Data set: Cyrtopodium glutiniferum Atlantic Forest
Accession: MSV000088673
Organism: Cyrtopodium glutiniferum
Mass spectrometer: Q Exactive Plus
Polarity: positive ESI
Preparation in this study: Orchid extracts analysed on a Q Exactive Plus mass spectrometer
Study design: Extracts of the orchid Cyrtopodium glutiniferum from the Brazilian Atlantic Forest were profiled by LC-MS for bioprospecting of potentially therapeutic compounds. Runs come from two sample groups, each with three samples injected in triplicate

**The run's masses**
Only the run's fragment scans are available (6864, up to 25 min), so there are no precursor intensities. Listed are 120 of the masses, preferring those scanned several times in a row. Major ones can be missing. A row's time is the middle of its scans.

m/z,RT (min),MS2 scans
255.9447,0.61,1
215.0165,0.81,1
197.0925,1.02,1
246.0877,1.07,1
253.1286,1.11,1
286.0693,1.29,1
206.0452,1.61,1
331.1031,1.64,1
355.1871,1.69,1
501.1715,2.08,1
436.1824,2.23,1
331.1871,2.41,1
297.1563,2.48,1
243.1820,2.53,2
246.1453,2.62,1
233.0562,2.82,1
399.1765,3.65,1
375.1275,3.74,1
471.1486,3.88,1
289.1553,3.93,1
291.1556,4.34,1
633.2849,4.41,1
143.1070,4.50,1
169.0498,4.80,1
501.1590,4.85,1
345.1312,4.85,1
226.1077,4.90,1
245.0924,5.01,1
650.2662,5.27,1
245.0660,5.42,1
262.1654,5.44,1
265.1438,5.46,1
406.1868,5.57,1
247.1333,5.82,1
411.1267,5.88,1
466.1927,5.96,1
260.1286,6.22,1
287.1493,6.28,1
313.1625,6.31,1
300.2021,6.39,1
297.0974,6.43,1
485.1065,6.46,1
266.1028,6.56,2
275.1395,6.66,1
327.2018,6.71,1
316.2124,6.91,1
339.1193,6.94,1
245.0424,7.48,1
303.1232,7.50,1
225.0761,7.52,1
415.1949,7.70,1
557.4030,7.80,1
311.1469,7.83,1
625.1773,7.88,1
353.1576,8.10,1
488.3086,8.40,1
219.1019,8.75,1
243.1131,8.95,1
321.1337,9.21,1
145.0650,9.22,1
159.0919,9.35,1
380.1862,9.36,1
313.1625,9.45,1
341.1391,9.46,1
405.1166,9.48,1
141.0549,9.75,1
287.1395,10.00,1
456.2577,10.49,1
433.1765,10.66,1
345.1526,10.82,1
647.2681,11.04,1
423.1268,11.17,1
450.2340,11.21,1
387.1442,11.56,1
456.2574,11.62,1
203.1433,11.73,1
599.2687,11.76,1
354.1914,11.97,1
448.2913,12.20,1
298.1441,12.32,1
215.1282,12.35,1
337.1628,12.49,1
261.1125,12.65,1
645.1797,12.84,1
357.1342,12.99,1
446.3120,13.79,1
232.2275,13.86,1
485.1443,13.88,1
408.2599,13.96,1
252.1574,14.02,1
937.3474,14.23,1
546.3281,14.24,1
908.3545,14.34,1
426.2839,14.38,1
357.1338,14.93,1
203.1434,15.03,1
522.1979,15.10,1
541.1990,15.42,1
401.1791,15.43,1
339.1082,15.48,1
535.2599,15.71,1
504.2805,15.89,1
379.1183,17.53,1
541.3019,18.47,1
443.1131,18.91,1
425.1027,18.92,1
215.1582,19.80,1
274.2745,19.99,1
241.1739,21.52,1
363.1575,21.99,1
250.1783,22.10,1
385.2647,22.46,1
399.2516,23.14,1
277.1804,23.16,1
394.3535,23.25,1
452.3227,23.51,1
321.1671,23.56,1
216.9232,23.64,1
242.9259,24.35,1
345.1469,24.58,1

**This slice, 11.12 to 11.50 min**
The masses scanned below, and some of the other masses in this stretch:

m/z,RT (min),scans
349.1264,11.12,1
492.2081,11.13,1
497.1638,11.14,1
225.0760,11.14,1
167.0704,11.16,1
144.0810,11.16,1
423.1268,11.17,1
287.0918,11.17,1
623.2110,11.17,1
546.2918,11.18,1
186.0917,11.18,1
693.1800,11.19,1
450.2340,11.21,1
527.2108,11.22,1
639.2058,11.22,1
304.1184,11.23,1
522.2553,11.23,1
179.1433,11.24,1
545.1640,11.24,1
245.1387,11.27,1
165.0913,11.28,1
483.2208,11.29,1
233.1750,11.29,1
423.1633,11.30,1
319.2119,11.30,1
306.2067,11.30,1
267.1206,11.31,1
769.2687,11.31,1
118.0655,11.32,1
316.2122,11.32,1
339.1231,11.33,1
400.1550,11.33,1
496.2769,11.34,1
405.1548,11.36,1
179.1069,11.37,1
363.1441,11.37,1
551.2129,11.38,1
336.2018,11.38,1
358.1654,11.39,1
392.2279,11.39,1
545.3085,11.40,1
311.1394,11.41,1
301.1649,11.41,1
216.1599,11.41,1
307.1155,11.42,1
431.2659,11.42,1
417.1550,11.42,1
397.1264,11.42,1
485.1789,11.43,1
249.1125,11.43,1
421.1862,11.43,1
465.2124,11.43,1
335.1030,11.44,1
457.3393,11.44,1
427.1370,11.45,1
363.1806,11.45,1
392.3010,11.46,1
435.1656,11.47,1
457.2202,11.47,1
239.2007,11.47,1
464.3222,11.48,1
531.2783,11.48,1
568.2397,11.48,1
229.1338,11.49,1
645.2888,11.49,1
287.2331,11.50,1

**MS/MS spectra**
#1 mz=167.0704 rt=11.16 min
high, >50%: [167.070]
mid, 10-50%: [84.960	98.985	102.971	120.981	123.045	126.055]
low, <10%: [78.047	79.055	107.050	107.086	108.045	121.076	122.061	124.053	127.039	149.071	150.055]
Ion formula probably C9H11O3+.

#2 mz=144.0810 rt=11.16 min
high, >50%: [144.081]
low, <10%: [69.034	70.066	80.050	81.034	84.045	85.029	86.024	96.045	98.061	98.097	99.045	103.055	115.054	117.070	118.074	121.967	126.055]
Ion formula probably C10H10N+.

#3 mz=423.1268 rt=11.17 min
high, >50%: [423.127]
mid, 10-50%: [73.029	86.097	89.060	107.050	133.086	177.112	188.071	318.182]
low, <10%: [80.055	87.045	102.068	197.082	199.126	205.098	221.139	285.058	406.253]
Fragments with one fitting formula: 133.086 C6H13O3+, 107.050 C7H7O+, 89.060 C4H9O2+, 87.045 C4H7O2+, 86.097 C5H12N+, 73.029 C3H5O2+.

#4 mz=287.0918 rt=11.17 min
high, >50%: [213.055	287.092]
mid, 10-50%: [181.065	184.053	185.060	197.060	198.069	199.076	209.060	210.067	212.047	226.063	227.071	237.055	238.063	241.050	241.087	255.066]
Mass differences fit CH4O to 255.066, CH2O2 to 241.087, C2H6O to 241.050, C2H4O2 to 227.071.

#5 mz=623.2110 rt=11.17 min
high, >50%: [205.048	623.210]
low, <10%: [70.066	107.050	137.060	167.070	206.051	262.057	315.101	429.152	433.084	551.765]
Likely formula C31H36O12 ([M+Na]+, ion C31H36NaO12+).
Assigned peaks: m/z 107.050 C7H7O+; m/z 137.060 C8H9O2+; m/z 167.070 C9H11O3+; m/z 205.048 C9H10NaO4+; m/z 623.210 precursor

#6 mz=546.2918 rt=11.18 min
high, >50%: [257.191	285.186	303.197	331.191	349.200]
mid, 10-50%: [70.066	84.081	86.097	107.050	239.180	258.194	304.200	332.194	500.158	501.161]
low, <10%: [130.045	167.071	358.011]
The ion is C26H44NO11+. Likely class: Prenol lipids.
Assigned peaks: m/z 107.050 C7H7O+; m/z 167.071 C9H11O3+; m/z 239.180 C18H23+; m/z 257.191 C18H25O+; m/z 285.186 C19H25O2+; m/z 303.197 C19H27O3+

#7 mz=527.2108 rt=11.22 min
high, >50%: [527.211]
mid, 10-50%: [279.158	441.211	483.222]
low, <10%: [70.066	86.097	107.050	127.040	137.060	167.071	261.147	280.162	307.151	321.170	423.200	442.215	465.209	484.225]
Likely formula C23H36O12 ([M+Na]+, ion C23H36NaO12+).
Assigned peaks: m/z 107.050 C7H7O+; m/z 137.060 C8H9O2+; m/z 261.147 C14H22NaO3+; m/z 279.158 C14H24NaO4+; m/z 441.211 C20H34NaO9+ loss of C3H2O3; m/z 483.222 C22H36NaO10+ loss of CO2; m/z 527.211 precursor

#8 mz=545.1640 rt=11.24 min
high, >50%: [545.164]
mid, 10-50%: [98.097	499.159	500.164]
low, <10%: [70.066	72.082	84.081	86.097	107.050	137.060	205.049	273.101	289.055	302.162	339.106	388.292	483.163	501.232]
Mass differences fit CH2O2 to 499.159. Fragments with one fitting formula: 107.050 C7H7O+, 98.097 C6H12N+, 86.097 C5H12N+, 84.081 C5H10N+, 72.082 C4H10N+, 70.066 C4H8N+.

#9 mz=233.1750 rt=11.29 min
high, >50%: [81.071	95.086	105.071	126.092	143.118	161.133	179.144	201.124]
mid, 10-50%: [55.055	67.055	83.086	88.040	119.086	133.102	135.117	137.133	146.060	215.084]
Likely formula C12H24O4 ([M+H]+, ion C12H25O4+).
Assigned peaks: m/z 55.055 C4H7+ loss of C8H18O4; m/z 67.055 C5H7+; m/z 81.071 C6H9+; m/z 83.086 C6H11+ loss of C6H14O4; m/z 95.086 C7H11+; m/z 105.071 C8H9+; m/z 119.086 C9H11+; m/z 133.102 C10H13+; m/z 135.117 C10H15+; m/z 137.133 C10H17+; m/z 161.133 C12H17+; m/z 179.144 C12H19O+ loss of 3 H2O

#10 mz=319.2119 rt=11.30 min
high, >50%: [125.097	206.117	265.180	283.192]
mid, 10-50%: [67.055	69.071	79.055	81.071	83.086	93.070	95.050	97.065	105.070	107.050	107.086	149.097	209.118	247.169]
Likely formula C16H30O6 ([M+H]+, ion C16H31O6+).
Assigned peaks: m/z 67.055 C5H7+; m/z 69.071 C5H9+; m/z 79.055 C6H7+; m/z 81.071 C6H9+; m/z 83.086 C6H11+; m/z 93.070 C7H9+; m/z 95.050 C6H7O+; m/z 97.065 C6H9O+; m/z 105.070 C8H9+; m/z 107.050 C7H7O+; m/z 107.086 C8H11+; m/z 125.097 C8H13O+ loss of C8H18O5; m/z 149.097 C10H13O+; m/z 265.180 C16H25O3+ loss of 3 H2O; m/z 283.192 C16H27O4+ loss of 2 H2O

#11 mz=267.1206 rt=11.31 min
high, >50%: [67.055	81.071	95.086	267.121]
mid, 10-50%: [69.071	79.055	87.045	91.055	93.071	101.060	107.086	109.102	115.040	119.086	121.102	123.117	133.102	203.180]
The ion is C12H20NaO5+. This ion alone may not settle the call.
Assigned peaks: m/z 67.055 C5H7+; m/z 69.071 C5H9+ loss of C7H11NaO5; m/z 79.055 C6H7+ loss of C6H13NaO5; m/z 81.071 C6H9+ loss of C6H11NaO5; m/z 87.045 C4H7O2+ loss of C8H13NaO3; m/z 91.055 C7H7+; m/z 93.071 C7H9+ loss of C5H11NaO5; m/z 95.086 C7H11+ loss of C5H9NaO5; m/z 101.060 C5H9O2+ loss of C7H11NaO3; m/z 107.086 C8H11+ loss of C4H9NaO5; m/z 109.102 C8H13+ loss of C4H7NaO5; m/z 115.040 C5H7O3+ loss of C7H13NaO2; m/z 119.086 C9H11+; m/z 121.102 C9H13+ loss of C3H7NaO5; m/z 123.117 C9H15+ loss of C3H5NaO5; m/z 133.102 C10H13+; m/z 267.121 precursor

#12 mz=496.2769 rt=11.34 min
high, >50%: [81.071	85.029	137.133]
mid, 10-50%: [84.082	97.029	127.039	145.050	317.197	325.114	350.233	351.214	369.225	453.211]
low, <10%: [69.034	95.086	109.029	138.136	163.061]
Likely formula C22H38O11 ([M+NH4]+, ion C22H42NO11+).
Ranked candidates for C22H38O11 [M+NH4]+: 0.12 Jasminoside N, CC(C)=CCCC(C)=CCOC1OC(COC2OC(CO)C(O)C(O)C2O)C(O)C(O)C1O; 0.09 C=CC(C)(CCC=C(C)C)OC1OC(CO)C(OC2OC(CO)C(O)C(O)C2O)C(O)C1O; 0.06 CC(C)=CCCC(C)=CCOC1OC(CO)C(OC2OC(CO)C(O)C(O)C2O)C(O)C1O; 0.03 C=CC(C)(CCC=C(C)C)OC1OC(COC2OC(CO)C(O)C(O)C2O)C(O)C(O)C1O (in silico); 0.70 something else
Assigned peaks: m/z 69.034 C4H5O+; m/z 81.071 C6H9+; m/z 85.029 C4H5O2+; m/z 95.086 C7H11+; m/z 97.029 C5H5O2+; m/z 109.029 C6H5O2+; m/z 127.039 C6H7O3+; m/z 137.133 C10H17+; m/z 145.050 C6H9O4+; m/z 163.061 C6H11O5+; m/z 317.197 C16H29O6+ loss of C6H13NO5

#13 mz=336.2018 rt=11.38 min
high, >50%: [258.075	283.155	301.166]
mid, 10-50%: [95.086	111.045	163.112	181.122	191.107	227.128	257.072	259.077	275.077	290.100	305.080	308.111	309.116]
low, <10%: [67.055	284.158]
Mass differences fit H2O + NH3 to 301.166. Fragments with one fitting formula: 111.045 C6H7O2+, 95.086 C7H11+, 67.055 C5H7+.

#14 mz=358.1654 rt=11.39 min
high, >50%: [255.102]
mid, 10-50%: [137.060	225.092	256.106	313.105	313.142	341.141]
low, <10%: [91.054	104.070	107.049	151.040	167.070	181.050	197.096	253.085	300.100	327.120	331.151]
Ion formula probably C20H24NO5+.
Assigned peaks: m/z 107.049 C7H7O+; m/z 137.060 C8H9O2+; m/z 151.040 C8H7O3+; m/z 181.050 C9H9O4+ loss of C11H15NO; m/z 225.092 C15H13O2+ loss of C5H11NO3; m/z 255.102 C16H15O3+ loss of C4H9NO2; m/z 341.141 C20H21O5+ loss of NH3

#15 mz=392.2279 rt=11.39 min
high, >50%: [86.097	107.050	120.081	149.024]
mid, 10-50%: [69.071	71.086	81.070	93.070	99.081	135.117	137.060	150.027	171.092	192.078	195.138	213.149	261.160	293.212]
Fragments with one fitting formula: 149.024 C8H5O3+, 120.081 C8H10N+, 107.050 C7H7O+, 99.081 C6H11O+, 93.070 C7H9+, 86.097 C5H12N+, 81.070 C6H9+, 69.071 C5H9+.

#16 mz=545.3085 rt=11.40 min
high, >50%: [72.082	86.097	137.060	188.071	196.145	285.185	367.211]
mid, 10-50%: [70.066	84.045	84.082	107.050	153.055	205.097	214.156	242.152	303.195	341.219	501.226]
Fragments with one fitting formula: 107.050 C7H7O+, 86.097 C5H12N+, 84.082 C5H10N+, 84.045 C4H6NO+, 70.066 C4H8N+.

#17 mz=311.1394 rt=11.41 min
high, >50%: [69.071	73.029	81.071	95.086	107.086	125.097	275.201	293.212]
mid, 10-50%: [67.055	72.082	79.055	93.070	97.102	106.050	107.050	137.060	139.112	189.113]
Fragments with one fitting formula: 139.112 C9H15O+, 137.060 C8H9O2+, 125.097 C8H13O+, 107.086 C8H11+, 107.050 C7H7O+, 106.050 C3H8NO3+, 97.102 C7H13+, 95.086 C7H11+, 93.070 C7H9+, 81.071 C6H9+, 79.055 C6H7+, 73.029 C3H5O2+, 72.082 C4H10N+, 69.071 C5H9+, 67.055 C5H7+.

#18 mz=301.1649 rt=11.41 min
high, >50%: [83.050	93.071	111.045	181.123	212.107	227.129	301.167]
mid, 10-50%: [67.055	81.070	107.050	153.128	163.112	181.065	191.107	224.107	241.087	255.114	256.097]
Fragments with one fitting formula: 111.045 C6H7O2+, 107.050 C7H7O+, 93.071 C7H9+, 83.050 C5H7O+, 81.070 C6H9+, 67.055 C5H7+.

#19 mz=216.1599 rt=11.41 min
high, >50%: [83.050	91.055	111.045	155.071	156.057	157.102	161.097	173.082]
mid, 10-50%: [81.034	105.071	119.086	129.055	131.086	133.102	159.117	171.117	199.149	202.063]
Ion formula probably C11H22NO3+.

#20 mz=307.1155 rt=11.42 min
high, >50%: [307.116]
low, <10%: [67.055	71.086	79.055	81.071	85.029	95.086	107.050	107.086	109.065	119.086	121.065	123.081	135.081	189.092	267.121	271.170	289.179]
Likely formula C14H20O6 ([M+Na]+, ion C14H20NaO6+).
Assigned peaks: m/z 67.055 C5H7+; m/z 71.086 C5H11+; m/z 79.055 C6H7+; m/z 81.071 C6H9+; m/z 85.029 C4H5O2+; m/z 95.086 C7H11+; m/z 107.050 C7H7O+; m/z 107.086 C8H11+; m/z 109.065 C7H9O+ loss of C7H11NaO5; m/z 119.086 C9H11+ loss of C5H9NaO6; m/z 121.065 C8H9O+ loss of C6H11NaO5; m/z 123.081 C8H11O+ loss of C6H9NaO5; m/z 135.081 C9H11O+ loss of C5H9NaO5; m/z 189.092 C12H13O2+; m/z 307.116 precursor

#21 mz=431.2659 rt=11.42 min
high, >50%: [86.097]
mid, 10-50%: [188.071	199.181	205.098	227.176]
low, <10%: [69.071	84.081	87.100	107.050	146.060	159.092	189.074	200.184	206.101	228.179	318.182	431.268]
Likely formula C23H34N4O4 ([M+H]+, ion C23H35N4O4+). Likely class: Polypeptides.
Ranked candidates for C23H34N4O4 [M+H]+: 0.17 CC(C)CC(N)C(=O)NC(CC(C)C)C(=O)NC(Cc1c[nH]c2ccccc12)C(=O)O; 0.12 CCC(C)C(N)C(=O)NC(CC(C)C)C(=O)NC(Cc1c[nH]c2ccccc12)C(=O)O; 0.10 CCC(C)C(NC(=O)C(N)CC(C)C)C(=O)NC(Cc1c[nH]c2ccccc12)C(=O)O; 0.08 CCC(C)C(N)C(=O)NC(C(=O)NC(Cc1c[nH]c2ccccc12)C(=O)O)C(C)CC; 0.53 something else
Assigned peaks: m/z 86.097 C5H12N+; m/z 146.060 C9H8NO+; m/z 188.071 C11H10NO2+; m/z 199.181 C11H23N2O+; m/z 205.098 C11H13N2O2+; m/z 227.176 C12H23N2O2+; m/z 431.268 precursor

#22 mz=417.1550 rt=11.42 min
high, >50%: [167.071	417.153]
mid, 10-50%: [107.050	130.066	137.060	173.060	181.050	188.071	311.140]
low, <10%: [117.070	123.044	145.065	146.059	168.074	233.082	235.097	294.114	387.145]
Fragments with one fitting formula: 145.065 C10H9O+, 130.066 C9H8N+, 107.050 C7H7O+.

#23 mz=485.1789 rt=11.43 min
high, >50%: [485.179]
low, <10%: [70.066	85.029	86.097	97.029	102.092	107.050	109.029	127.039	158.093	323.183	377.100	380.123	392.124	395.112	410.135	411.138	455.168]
Fragments with one fitting formula: 127.039 C6H7O3+, 109.029 C6H5O2+, 107.050 C7H7O+, 102.092 C5H12NO+, 97.029 C5H5O2+, 86.097 C5H12N+, 85.029 C4H5O2+, 70.066 C4H8N+.

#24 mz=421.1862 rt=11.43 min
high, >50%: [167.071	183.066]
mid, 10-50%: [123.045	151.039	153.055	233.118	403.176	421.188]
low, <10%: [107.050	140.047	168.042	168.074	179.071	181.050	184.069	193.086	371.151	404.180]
Likely formula C22H28O8 ([M+H]+, ion C22H29O8+).
Ranked candidates for C22H28O8 [M+H]+: 0.16 COc1cc(CC2COCC2Cc2cc(OC)c(O)c(OC)c2O)cc(OC)c1O (in silico); 0.84 something else
Assigned peaks: m/z 107.050 C7H7O+; m/z 123.045 C7H7O2+; m/z 151.039 C8H7O3+; m/z 153.055 C8H9O3+; m/z 167.071 C9H11O3+; m/z 179.071 C10H11O3+; m/z 181.050 C9H9O4+; m/z 183.066 C9H11O4+; m/z 193.086 C11H13O3+; m/z 233.118 C14H17O3+ loss of C8H12O5; m/z 371.151 C21H23O6+; m/z 403.176 C22H27O7+ loss of H2O; m/z 421.188 precursor

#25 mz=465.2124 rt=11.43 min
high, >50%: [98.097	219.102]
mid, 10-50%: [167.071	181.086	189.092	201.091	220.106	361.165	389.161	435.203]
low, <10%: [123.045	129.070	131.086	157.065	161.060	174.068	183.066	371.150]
Likely formula C24H32O9 ([M+H]+, ion C24H33O9+).
Assigned peaks: m/z 123.045 C7H7O2+; m/z 129.070 C10H9+; m/z 131.086 C10H11+; m/z 157.065 C11H9O+; m/z 161.060 C10H9O2+; m/z 167.071 C9H11O3+; m/z 181.086 C10H13O3+; m/z 183.066 C9H11O4+; m/z 189.092 C12H13O2+; m/z 201.091 C13H13O2+; m/z 219.102 C13H15O3+; m/z 361.165 C20H25O6+ loss of C4H8O3; m/z 371.150 C21H23O6+; m/z 389.161 C21H25O7+ loss of C3H8O2; m/z 435.203 C23H31O8+ loss of CH2O

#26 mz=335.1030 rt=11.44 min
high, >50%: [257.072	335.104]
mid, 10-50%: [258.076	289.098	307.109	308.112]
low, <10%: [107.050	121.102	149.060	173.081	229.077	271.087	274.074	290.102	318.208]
Tentatively COc1cc(-c2nc(C(=O)O)cc3c2[nH]c2ccccc23)ccc1O (C19H14N2O4, [M+H]+). Likely class: Harmala alkaloids.
Ranked candidates for C19H14N2O4 [M+H]+: 0.59 COc1cc(-c2nc(C(=O)O)cc3c2[nH]c2ccccc23)ccc1O; 0.41 something else
Assigned peaks: m/z 229.077 C16H9N2+ loss of C3H6O4; m/z 257.072 C17H9N2O+ loss of C2H6O3; m/z 289.098 C18H13N2O2+ loss of CH2O2; m/z 307.109 C18H15N2O3+ loss of CO; m/z 335.104 precursor

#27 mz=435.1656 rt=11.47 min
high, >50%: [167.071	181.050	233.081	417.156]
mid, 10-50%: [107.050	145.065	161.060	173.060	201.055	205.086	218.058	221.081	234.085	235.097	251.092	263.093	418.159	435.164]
[M+H]+ of C22H26O9; a weak lead is Ciwujiatone, COc1cc(C(=O)C2COC(c3cc(OC)c(O)c(OC)c3)C2CO)cc(OC)c1O or something close to it. Likely class: Furanoid lignans.
Ranked candidates for C22H26O9 [M+H]+: 0.44 Ciwujiatone, COc1cc(C(=O)C2COC(c3cc(OC)c(O)c(OC)c3)C2CO)cc(OC)c1O; 0.03 COc1cc(C2OCC3C2COC3(O)c2cc(OC)c(O)c(OC)c2)cc(OC)c1O (in silico); 0.53 something else
Assigned peaks: m/z 107.050 C7H7O+; m/z 145.065 C10H9O+; m/z 161.060 C10H9O2+; m/z 167.071 C9H11O3+; m/z 173.060 C11H9O2+; m/z 181.050 C9H9O4+; m/z 201.055 C12H9O3+; m/z 205.086 C12H13O3+; m/z 218.058 C12H10O4+•; m/z 233.081 C13H13O4+; m/z 235.097 C13H15O4+; m/z 251.092 C13H15O5+ loss of C9H12O4; m/z 263.093 C14H15O5+ loss of C8H12O4; m/z 417.156 C22H25O8+ loss of H2O; m/z 435.164 precursor

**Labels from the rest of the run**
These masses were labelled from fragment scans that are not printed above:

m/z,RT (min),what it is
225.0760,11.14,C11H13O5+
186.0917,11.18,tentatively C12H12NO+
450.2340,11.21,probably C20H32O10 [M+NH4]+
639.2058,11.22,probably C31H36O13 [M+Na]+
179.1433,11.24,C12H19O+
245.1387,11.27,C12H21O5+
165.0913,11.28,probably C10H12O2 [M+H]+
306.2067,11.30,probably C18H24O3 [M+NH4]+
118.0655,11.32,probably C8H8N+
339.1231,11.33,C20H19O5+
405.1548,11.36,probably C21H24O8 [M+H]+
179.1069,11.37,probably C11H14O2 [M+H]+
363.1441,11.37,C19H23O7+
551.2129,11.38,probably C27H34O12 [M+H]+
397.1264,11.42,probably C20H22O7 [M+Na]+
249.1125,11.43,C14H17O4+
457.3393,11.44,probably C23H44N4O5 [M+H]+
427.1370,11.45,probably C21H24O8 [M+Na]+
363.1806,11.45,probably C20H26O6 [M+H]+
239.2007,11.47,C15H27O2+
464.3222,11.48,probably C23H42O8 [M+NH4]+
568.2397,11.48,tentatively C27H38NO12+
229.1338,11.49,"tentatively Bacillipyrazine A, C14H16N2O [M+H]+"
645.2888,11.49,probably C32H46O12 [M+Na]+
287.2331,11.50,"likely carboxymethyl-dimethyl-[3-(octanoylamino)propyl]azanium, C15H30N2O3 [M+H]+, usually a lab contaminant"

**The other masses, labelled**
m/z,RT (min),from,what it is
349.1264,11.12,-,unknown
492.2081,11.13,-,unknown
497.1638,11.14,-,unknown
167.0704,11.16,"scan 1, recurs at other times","tentatively C9H11O3+ (perhaps background, or a peak's tail)"
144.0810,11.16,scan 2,tentatively C10H10N+
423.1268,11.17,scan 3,unknown
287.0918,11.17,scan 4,unknown
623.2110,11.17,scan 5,probably C31H36O12 [M+Na]+
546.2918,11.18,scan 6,C26H44NO11+
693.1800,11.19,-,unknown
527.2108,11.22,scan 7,probably C23H36O12 [M+Na]+
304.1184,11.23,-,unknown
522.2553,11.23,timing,probably [M+NH4]+ of the molecule that gives 527.2108 (C23H36O12)
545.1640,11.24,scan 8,unknown
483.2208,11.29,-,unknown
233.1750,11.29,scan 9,probably C12H24O4 [M+H]+
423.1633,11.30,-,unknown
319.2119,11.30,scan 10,probably C16H30O6 [M+H]+
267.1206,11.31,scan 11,probably C12H20NaO5+
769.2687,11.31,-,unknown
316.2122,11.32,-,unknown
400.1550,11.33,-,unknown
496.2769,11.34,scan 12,probably C22H38O11 [M+NH4]+
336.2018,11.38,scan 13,unknown
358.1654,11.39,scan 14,tentatively C20H24NO5+
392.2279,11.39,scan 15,unknown
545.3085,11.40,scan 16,unknown
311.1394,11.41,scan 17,unknown
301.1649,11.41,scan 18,unknown
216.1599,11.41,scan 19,tentatively C11H22NO3+
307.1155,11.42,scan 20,probably C14H20O6 [M+Na]+
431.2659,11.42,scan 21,probably C23H34N4O4 [M+H]+
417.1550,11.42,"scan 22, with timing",probably [M+H-H2O]+ of the molecule that gives 435.1656 (tentatively Ciwujiatone or an isomer)
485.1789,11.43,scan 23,unknown
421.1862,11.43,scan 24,probably C22H28O8 [M+H]+
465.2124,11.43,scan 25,probably C24H32O9 [M+H]+
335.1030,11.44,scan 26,"tentatively COc1cc(-c2nc(C(=O)O)cc3c2[nH]c2ccccc23)ccc1O, C19H14N2O4 [M+H]+"
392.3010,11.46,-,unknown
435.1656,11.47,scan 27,"tentatively Ciwujiatone or an isomer, C22H26O9 [M+H]+"
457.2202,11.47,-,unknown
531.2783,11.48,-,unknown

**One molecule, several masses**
- At 11.22 min, 2 masses probably come from one molecule, C23H36O12: 527.2108 [M+Na]+ and 522.2553 [M+NH4]+.
- At 11.47 min, 2 masses probably come from one molecule, tentatively Ciwujiatone or an isomer (C22H26O9): 435.1656 [M+H]+ and 417.1550 [M+H-H2O]+.